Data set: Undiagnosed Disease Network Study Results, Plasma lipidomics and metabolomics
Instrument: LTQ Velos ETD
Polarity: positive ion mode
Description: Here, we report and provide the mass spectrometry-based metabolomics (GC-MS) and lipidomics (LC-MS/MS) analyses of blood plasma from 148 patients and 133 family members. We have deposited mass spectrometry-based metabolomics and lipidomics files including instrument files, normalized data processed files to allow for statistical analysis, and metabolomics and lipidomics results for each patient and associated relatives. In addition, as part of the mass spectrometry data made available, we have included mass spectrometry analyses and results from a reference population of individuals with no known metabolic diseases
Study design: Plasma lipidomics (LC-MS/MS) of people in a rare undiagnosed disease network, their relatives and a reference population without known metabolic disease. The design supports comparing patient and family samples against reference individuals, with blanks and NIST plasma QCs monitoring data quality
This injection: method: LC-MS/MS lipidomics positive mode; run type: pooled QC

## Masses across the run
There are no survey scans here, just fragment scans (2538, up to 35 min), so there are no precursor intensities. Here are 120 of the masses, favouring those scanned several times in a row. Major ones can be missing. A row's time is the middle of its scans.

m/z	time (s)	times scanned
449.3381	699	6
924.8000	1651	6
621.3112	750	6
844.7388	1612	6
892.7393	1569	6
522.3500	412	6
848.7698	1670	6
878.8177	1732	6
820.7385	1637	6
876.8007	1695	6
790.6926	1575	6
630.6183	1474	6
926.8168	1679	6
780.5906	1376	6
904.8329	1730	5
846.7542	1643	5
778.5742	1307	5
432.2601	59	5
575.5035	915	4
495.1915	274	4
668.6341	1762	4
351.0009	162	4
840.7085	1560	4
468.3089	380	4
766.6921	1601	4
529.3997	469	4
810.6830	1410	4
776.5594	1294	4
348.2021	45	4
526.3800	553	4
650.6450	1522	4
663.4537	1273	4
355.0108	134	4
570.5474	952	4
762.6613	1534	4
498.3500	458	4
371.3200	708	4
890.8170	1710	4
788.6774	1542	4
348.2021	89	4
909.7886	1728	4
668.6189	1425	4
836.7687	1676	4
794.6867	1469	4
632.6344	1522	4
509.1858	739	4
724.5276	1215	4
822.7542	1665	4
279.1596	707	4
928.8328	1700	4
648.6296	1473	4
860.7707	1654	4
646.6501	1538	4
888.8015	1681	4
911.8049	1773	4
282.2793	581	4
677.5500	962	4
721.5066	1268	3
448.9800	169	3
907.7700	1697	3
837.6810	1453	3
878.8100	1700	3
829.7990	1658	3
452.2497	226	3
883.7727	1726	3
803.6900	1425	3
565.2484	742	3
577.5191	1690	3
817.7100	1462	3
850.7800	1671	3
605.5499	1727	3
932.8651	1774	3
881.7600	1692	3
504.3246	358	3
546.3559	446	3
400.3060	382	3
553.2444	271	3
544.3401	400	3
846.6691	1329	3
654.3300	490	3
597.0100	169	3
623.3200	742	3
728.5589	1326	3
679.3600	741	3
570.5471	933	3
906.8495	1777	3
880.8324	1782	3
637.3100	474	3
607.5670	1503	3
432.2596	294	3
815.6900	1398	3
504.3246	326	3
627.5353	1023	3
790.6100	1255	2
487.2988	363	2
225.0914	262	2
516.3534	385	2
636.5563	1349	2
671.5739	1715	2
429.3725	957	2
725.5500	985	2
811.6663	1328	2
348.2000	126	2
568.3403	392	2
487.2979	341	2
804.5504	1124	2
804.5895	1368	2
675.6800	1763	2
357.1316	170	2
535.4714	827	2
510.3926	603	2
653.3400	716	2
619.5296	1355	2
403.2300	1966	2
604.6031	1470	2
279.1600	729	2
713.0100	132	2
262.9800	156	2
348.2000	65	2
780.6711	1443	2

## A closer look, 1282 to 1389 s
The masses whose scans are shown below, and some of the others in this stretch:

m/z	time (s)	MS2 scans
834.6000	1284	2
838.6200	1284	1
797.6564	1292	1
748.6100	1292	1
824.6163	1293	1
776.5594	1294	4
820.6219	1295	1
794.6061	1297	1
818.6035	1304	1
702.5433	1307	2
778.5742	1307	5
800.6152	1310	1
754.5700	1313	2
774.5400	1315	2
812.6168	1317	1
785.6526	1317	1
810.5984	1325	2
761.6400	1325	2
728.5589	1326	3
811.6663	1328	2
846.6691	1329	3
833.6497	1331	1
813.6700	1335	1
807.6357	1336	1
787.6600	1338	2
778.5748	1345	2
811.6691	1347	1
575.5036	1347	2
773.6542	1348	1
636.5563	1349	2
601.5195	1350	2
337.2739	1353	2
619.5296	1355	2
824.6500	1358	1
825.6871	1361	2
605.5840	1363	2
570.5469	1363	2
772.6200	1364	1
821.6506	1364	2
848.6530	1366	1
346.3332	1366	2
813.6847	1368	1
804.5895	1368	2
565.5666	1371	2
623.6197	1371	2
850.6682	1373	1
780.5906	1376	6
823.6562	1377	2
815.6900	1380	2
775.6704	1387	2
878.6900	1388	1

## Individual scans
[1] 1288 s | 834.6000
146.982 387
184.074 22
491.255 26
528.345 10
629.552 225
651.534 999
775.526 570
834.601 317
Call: Best ion formula, uncertain: C46H86NNaO8P+.
Peak formulas, by exact mass: 146.982 C2H5NaO4P+; 629.552 C41H73O4+; 775.526 C43H77NaO8P+ (loss of C3H9N); 834.601 C46H86NNaO8P+ precursor

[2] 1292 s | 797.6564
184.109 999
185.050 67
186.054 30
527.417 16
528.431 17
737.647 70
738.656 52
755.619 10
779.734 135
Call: A weak lead: SM 41:3;O2, C46H89N2O6P, [M+H]+. This scan alone may not settle the call.
Peak formulas, by exact mass: 184.109 C6H19NO3P+; 738.656 C45H89NO4P+ (loss of CHNO2)

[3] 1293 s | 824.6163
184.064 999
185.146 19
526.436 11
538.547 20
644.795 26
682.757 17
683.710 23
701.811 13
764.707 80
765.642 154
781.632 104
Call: Best ion formula, uncertain: C47H87NO8P+.

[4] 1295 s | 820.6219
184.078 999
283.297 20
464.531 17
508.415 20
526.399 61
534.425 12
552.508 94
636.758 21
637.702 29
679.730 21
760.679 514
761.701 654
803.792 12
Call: Best ion formula, uncertain: C48H87NO7P+. Some main peaks are unassigned, so the spectrum may be mixed.

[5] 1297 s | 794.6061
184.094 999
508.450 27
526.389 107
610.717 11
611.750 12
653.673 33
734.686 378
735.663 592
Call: Best ion formula, uncertain: C46H85NO7P+.

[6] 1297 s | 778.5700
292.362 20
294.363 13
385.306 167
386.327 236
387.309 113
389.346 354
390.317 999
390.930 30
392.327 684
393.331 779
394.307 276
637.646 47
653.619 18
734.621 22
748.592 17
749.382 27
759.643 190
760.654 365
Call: Best ion formula, uncertain: C45H81NO7P+. This scan alone may not settle the call.

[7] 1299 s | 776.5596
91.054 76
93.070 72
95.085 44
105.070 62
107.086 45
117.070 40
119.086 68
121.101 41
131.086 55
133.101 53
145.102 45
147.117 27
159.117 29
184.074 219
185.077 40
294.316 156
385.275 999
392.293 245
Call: Ion formula C45H79NO7P+; adduct and structure open. Class: Glycerophospholipids.
Peak formulas, by exact mass: 91.054 C7H7+; 93.070 C7H9+; 95.085 C7H11+; 105.070 C8H9+; 107.086 C8H11+; 119.086 C9H11+; 121.101 C9H13+; 131.086 C10H11+; 133.101 C10H13+; 145.102 C11H13+; 184.074 C5H15NO4P+; 294.316 C20H40N+; 385.275 C25H37O3+; 392.293 C20H43NO4P+

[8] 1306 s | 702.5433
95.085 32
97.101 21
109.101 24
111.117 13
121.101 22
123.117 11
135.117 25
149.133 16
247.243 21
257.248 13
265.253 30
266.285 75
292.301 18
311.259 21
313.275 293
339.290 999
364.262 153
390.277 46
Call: Likely formula C39H76NO7P ([M+H]+, ion C39H77NO7P+).
Peak formulas, by exact mass: 266.285 C18H36N+; 313.275 C19H37O3+; 339.290 C21H39O3+; 364.262 C18H39NO4P+; 390.277 C20H41NO4P+

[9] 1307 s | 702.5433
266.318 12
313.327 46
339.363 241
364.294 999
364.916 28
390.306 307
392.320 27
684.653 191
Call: Best ion formula, uncertain: C39H77NO7P+. This scan alone may not settle the call.

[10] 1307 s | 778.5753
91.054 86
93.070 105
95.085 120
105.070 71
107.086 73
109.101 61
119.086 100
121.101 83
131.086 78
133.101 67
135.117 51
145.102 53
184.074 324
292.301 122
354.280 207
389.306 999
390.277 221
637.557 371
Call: Ion formula C45H81NO7P+; adduct and structure open.
Peak formulas, by exact mass: 91.054 C7H7+; 93.070 C7H9+; 95.085 C7H11+; 105.070 C8H9+; 107.086 C8H11+; 109.101 C8H13+; 119.086 C9H11+; 121.101 C9H13+; 131.086 C10H11+; 133.101 C10H13+; 135.117 C10H15+; 145.102 C11H13+; 184.074 C5H15NO4P+; 292.301 C20H38N+; 354.280 C24H36NO+; 389.306 C25H41O3+; 390.277 C20H41NO4P+; 637.557 C43H73O3+

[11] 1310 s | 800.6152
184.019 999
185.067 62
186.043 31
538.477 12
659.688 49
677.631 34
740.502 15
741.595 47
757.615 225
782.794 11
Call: Best ion formula, uncertain: C45H87NO8P+. Some main peaks are unassigned, so the spectrum may be mixed.

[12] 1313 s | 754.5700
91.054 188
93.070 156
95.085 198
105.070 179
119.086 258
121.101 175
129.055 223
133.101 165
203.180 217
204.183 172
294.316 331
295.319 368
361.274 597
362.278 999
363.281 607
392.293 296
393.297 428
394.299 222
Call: Low-mass fragments fit 133.101 C10H13+, 129.055 C6H9O3+, 121.101 C9H13+, 119.086 C9H11+, 105.070 C8H9+, 95.085 C7H11+, 93.070 C7H9+, 91.054 C7H7+. Commonly read as 91.054 (benzyl or tropylium), though other structures fit. No formula scored well. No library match.

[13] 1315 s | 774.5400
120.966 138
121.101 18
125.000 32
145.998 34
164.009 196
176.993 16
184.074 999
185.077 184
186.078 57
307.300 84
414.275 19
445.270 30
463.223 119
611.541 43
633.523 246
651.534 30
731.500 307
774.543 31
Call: Best ion formula, uncertain: C43H78NNaO7P+. This scan alone may not settle the call.
Peak formulas, by exact mass: 164.009 C2H8NNaO4P+; 307.300 C21H39O+; 463.223 C23H37NaO6P+; 731.500 C41H73NaO7P+ (loss of C2H5N); 774.543 C43H78NNaO7P+ precursor

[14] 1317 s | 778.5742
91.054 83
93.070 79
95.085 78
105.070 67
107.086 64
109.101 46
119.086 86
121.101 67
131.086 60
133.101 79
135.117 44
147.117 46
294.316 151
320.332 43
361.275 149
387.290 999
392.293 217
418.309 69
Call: Ion formula C45H81NO7P+; adduct and structure open. Class: Glycerophospholipids.
Peak formulas, by exact mass: 91.054 C7H7+; 93.070 C7H9+; 95.085 C7H11+; 105.070 C8H9+; 107.086 C8H11+; 109.101 C8H13+; 119.086 C9H11+; 121.101 C9H13+; 131.086 C10H11+; 133.101 C10H13+; 135.117 C10H15+; 147.117 C11H15+; 294.316 C20H40N+; 320.332 C22H42N+; 361.275 C23H37O3+; 387.290 C25H39O3+

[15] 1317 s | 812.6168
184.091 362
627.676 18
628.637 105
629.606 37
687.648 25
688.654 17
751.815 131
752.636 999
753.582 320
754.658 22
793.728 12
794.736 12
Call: Probably PC 38:3, C46H86NO8P, as [M+H]+. This scan alone may not settle the call.
Peak formulas, by exact mass: 753.582 C44H82O7P+ (loss of C2H5NO)

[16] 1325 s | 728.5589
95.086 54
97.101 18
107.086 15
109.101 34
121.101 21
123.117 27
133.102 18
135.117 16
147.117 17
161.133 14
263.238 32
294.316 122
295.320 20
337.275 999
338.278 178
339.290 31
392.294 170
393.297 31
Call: Ion formula C41H79NO7P+; adduct and structure open.
Peak formulas, by exact mass: 95.086 C7H11+; 294.316 C20H40N+; 337.275 C21H37O3+

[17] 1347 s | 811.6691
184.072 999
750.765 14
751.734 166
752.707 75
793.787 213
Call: [M+H]+ of SM 42:3;O2, C47H91N2O6P (rule-based lipid annotation).

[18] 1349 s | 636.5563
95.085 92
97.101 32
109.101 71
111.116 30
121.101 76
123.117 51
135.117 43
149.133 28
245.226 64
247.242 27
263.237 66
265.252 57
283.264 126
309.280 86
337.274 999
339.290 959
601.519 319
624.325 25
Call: diacylglycerol; DG 18:1_18:2; C39H70O5; [M+NH4]+.
Peak formulas, by exact mass: 95.085 C7H11+; 109.101 C8H13+; 121.101 C9H13+; 123.117 C9H15+; 135.117 C10H15+; 245.226 C18H29+; 263.237 C18H31O+; 265.252 C18H33O+; 283.264 C18H35O2+; 309.280 C20H37O2+; 337.274 C21H37O3+; 339.290 C21H39O3+; 601.519 C39H69O4+ (loss of H2O + NH3)

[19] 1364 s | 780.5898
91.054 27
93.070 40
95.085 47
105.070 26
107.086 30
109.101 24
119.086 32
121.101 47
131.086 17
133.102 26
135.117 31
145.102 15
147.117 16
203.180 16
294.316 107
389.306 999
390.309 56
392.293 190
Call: Ion formula C45H83NO7P+; adduct and structure open. Class: Glycerophospholipids.
Peak formulas, by exact mass: 95.085 C7H11+; 121.101 C9H13+; 294.316 C20H40N+; 389.306 C25H41O3+

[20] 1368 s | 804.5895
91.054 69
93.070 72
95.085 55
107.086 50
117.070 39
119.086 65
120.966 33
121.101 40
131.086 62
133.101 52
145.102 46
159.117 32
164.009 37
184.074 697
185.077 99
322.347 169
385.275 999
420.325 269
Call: Ion formula C47H83NO7P+; adduct and structure open.
Peak formulas, by exact mass: 91.054 C7H7+; 93.070 C7H9+; 95.085 C7H11+; 107.086 C8H11+; 119.086 C9H11+; 121.101 C9H13+; 131.086 C10H11+; 133.101 C10H13+; 145.102 C11H13+; 184.074 C5H15NO4P+; 322.347 C22H44N+; 385.275 C25H37O3+

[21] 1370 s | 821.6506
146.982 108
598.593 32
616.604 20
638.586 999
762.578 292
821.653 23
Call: Likely formula C46H91N2O6P ([M+Na]+, ion C46H91N2NaO6P+).
Peak formulas, by exact mass: 146.982 C2H5NaO4P+; 762.578 C43H82NNaO6P+ (loss of C3H9N); 821.653 C46H91N2NaO6P+ precursor

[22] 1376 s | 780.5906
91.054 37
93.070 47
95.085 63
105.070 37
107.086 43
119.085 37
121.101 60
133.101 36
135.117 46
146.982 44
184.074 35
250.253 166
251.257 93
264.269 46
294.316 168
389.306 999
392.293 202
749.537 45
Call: Ion formula C45H83NO7P+; adduct and structure open.
Peak formulas, by exact mass: 93.070 C7H9+; 95.085 C7H11+; 107.086 C8H11+; 121.101 C9H13+; 135.117 C10H15+; 250.253 C17H32N+; 264.269 C18H34N+; 294.316 C20H40N+; 389.306 C25H41O3+; 392.293 C20H43NO4P+

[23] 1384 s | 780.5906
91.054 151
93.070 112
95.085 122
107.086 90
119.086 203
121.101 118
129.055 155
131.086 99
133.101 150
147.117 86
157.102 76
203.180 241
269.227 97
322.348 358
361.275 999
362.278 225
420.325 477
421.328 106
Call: Ion formula C45H83NO7P+; adduct and structure open.
Peak formulas, by exact mass: 91.054 C7H7+; 93.070 C7H9+; 95.085 C7H11+; 107.086 C8H11+; 119.086 C9H11+; 121.101 C9H13+; 129.055 C6H9O3+; 131.086 C10H11+; 133.101 C10H13+; 147.117 C11H15+; 157.102 C12H13+; 203.180 C15H23+; 269.227 C20H29+; 322.348 C22H44N+; 361.275 C23H37O3+

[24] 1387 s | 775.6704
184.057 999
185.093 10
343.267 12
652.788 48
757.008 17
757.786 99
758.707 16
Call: Best ion formula, uncertain: C44H92N2O6P+. This scan alone may not settle the call. Some main peaks are unassigned, so the spectrum may be mixed.

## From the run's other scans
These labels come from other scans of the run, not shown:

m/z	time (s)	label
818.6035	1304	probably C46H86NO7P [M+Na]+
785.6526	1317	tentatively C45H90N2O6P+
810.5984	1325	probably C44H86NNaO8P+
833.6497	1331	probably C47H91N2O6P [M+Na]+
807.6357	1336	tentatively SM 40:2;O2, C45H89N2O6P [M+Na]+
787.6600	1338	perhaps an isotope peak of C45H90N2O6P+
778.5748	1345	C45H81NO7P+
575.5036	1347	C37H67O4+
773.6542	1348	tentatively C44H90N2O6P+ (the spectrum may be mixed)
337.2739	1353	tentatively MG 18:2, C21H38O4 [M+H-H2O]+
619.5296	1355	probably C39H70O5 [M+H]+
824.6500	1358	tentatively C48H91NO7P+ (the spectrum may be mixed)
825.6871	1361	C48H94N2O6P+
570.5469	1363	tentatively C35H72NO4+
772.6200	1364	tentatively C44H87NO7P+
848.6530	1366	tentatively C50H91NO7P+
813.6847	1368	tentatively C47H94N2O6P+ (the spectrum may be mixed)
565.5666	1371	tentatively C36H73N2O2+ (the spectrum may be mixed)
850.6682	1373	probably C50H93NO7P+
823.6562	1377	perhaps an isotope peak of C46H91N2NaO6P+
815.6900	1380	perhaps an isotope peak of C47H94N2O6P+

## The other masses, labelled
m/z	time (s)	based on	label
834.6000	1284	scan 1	tentatively C46H86NNaO8P+
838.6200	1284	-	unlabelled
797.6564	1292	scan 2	tentatively SM 41:3;O2, C46H89N2O6P [M+H]+
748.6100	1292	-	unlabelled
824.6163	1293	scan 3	tentatively C47H87NO8P+
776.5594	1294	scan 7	C45H79NO7P+
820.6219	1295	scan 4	tentatively C48H87NO7P+ (the spectrum may be mixed)
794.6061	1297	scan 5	tentatively C46H85NO7P+
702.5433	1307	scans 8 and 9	probably C39H76NO7P [M+H]+
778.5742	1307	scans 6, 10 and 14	tentatively C45H81NO7P+
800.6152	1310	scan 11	tentatively C45H87NO8P+ (the spectrum may be mixed)
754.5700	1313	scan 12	unlabelled
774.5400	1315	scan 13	tentatively C43H78NNaO7P+
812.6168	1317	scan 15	likely PC 38:3, C46H86NO8P [M+H]+
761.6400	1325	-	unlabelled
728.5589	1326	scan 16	C41H79NO7P+
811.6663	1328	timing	probably [M+H]+ of the molecule that gives 833.6497 (C47H91N2O6P)
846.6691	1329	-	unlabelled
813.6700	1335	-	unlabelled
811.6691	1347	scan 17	SM 42:3;O2, C47H91N2O6P [M+H]+
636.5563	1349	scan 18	DG 18:1_18:2, C39H70O5 [M+NH4]+
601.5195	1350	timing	probably [M+H-H2O]+ of the molecule that gives 636.5563 (DG 18:1_18:2)
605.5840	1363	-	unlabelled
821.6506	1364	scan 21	probably C46H91N2O6P [M+Na]+
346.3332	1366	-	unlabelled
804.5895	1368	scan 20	C47H83NO7P+
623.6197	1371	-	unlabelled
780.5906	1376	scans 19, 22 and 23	C45H83NO7P+
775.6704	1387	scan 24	tentatively C44H92N2O6P+ (the spectrum may be mixed)
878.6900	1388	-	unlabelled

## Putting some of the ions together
- At 1331 s, 2 masses probably come from one molecule, C47H91N2O6P: 833.6497 [M+Na]+ and 811.6663 [M+H]+.
- At 1349 s, 2 masses probably come from one molecule, DG 18:1_18:2 (C39H70O5): 636.5563 [M+NH4]+ and 601.5195 [M+H-H2O]+.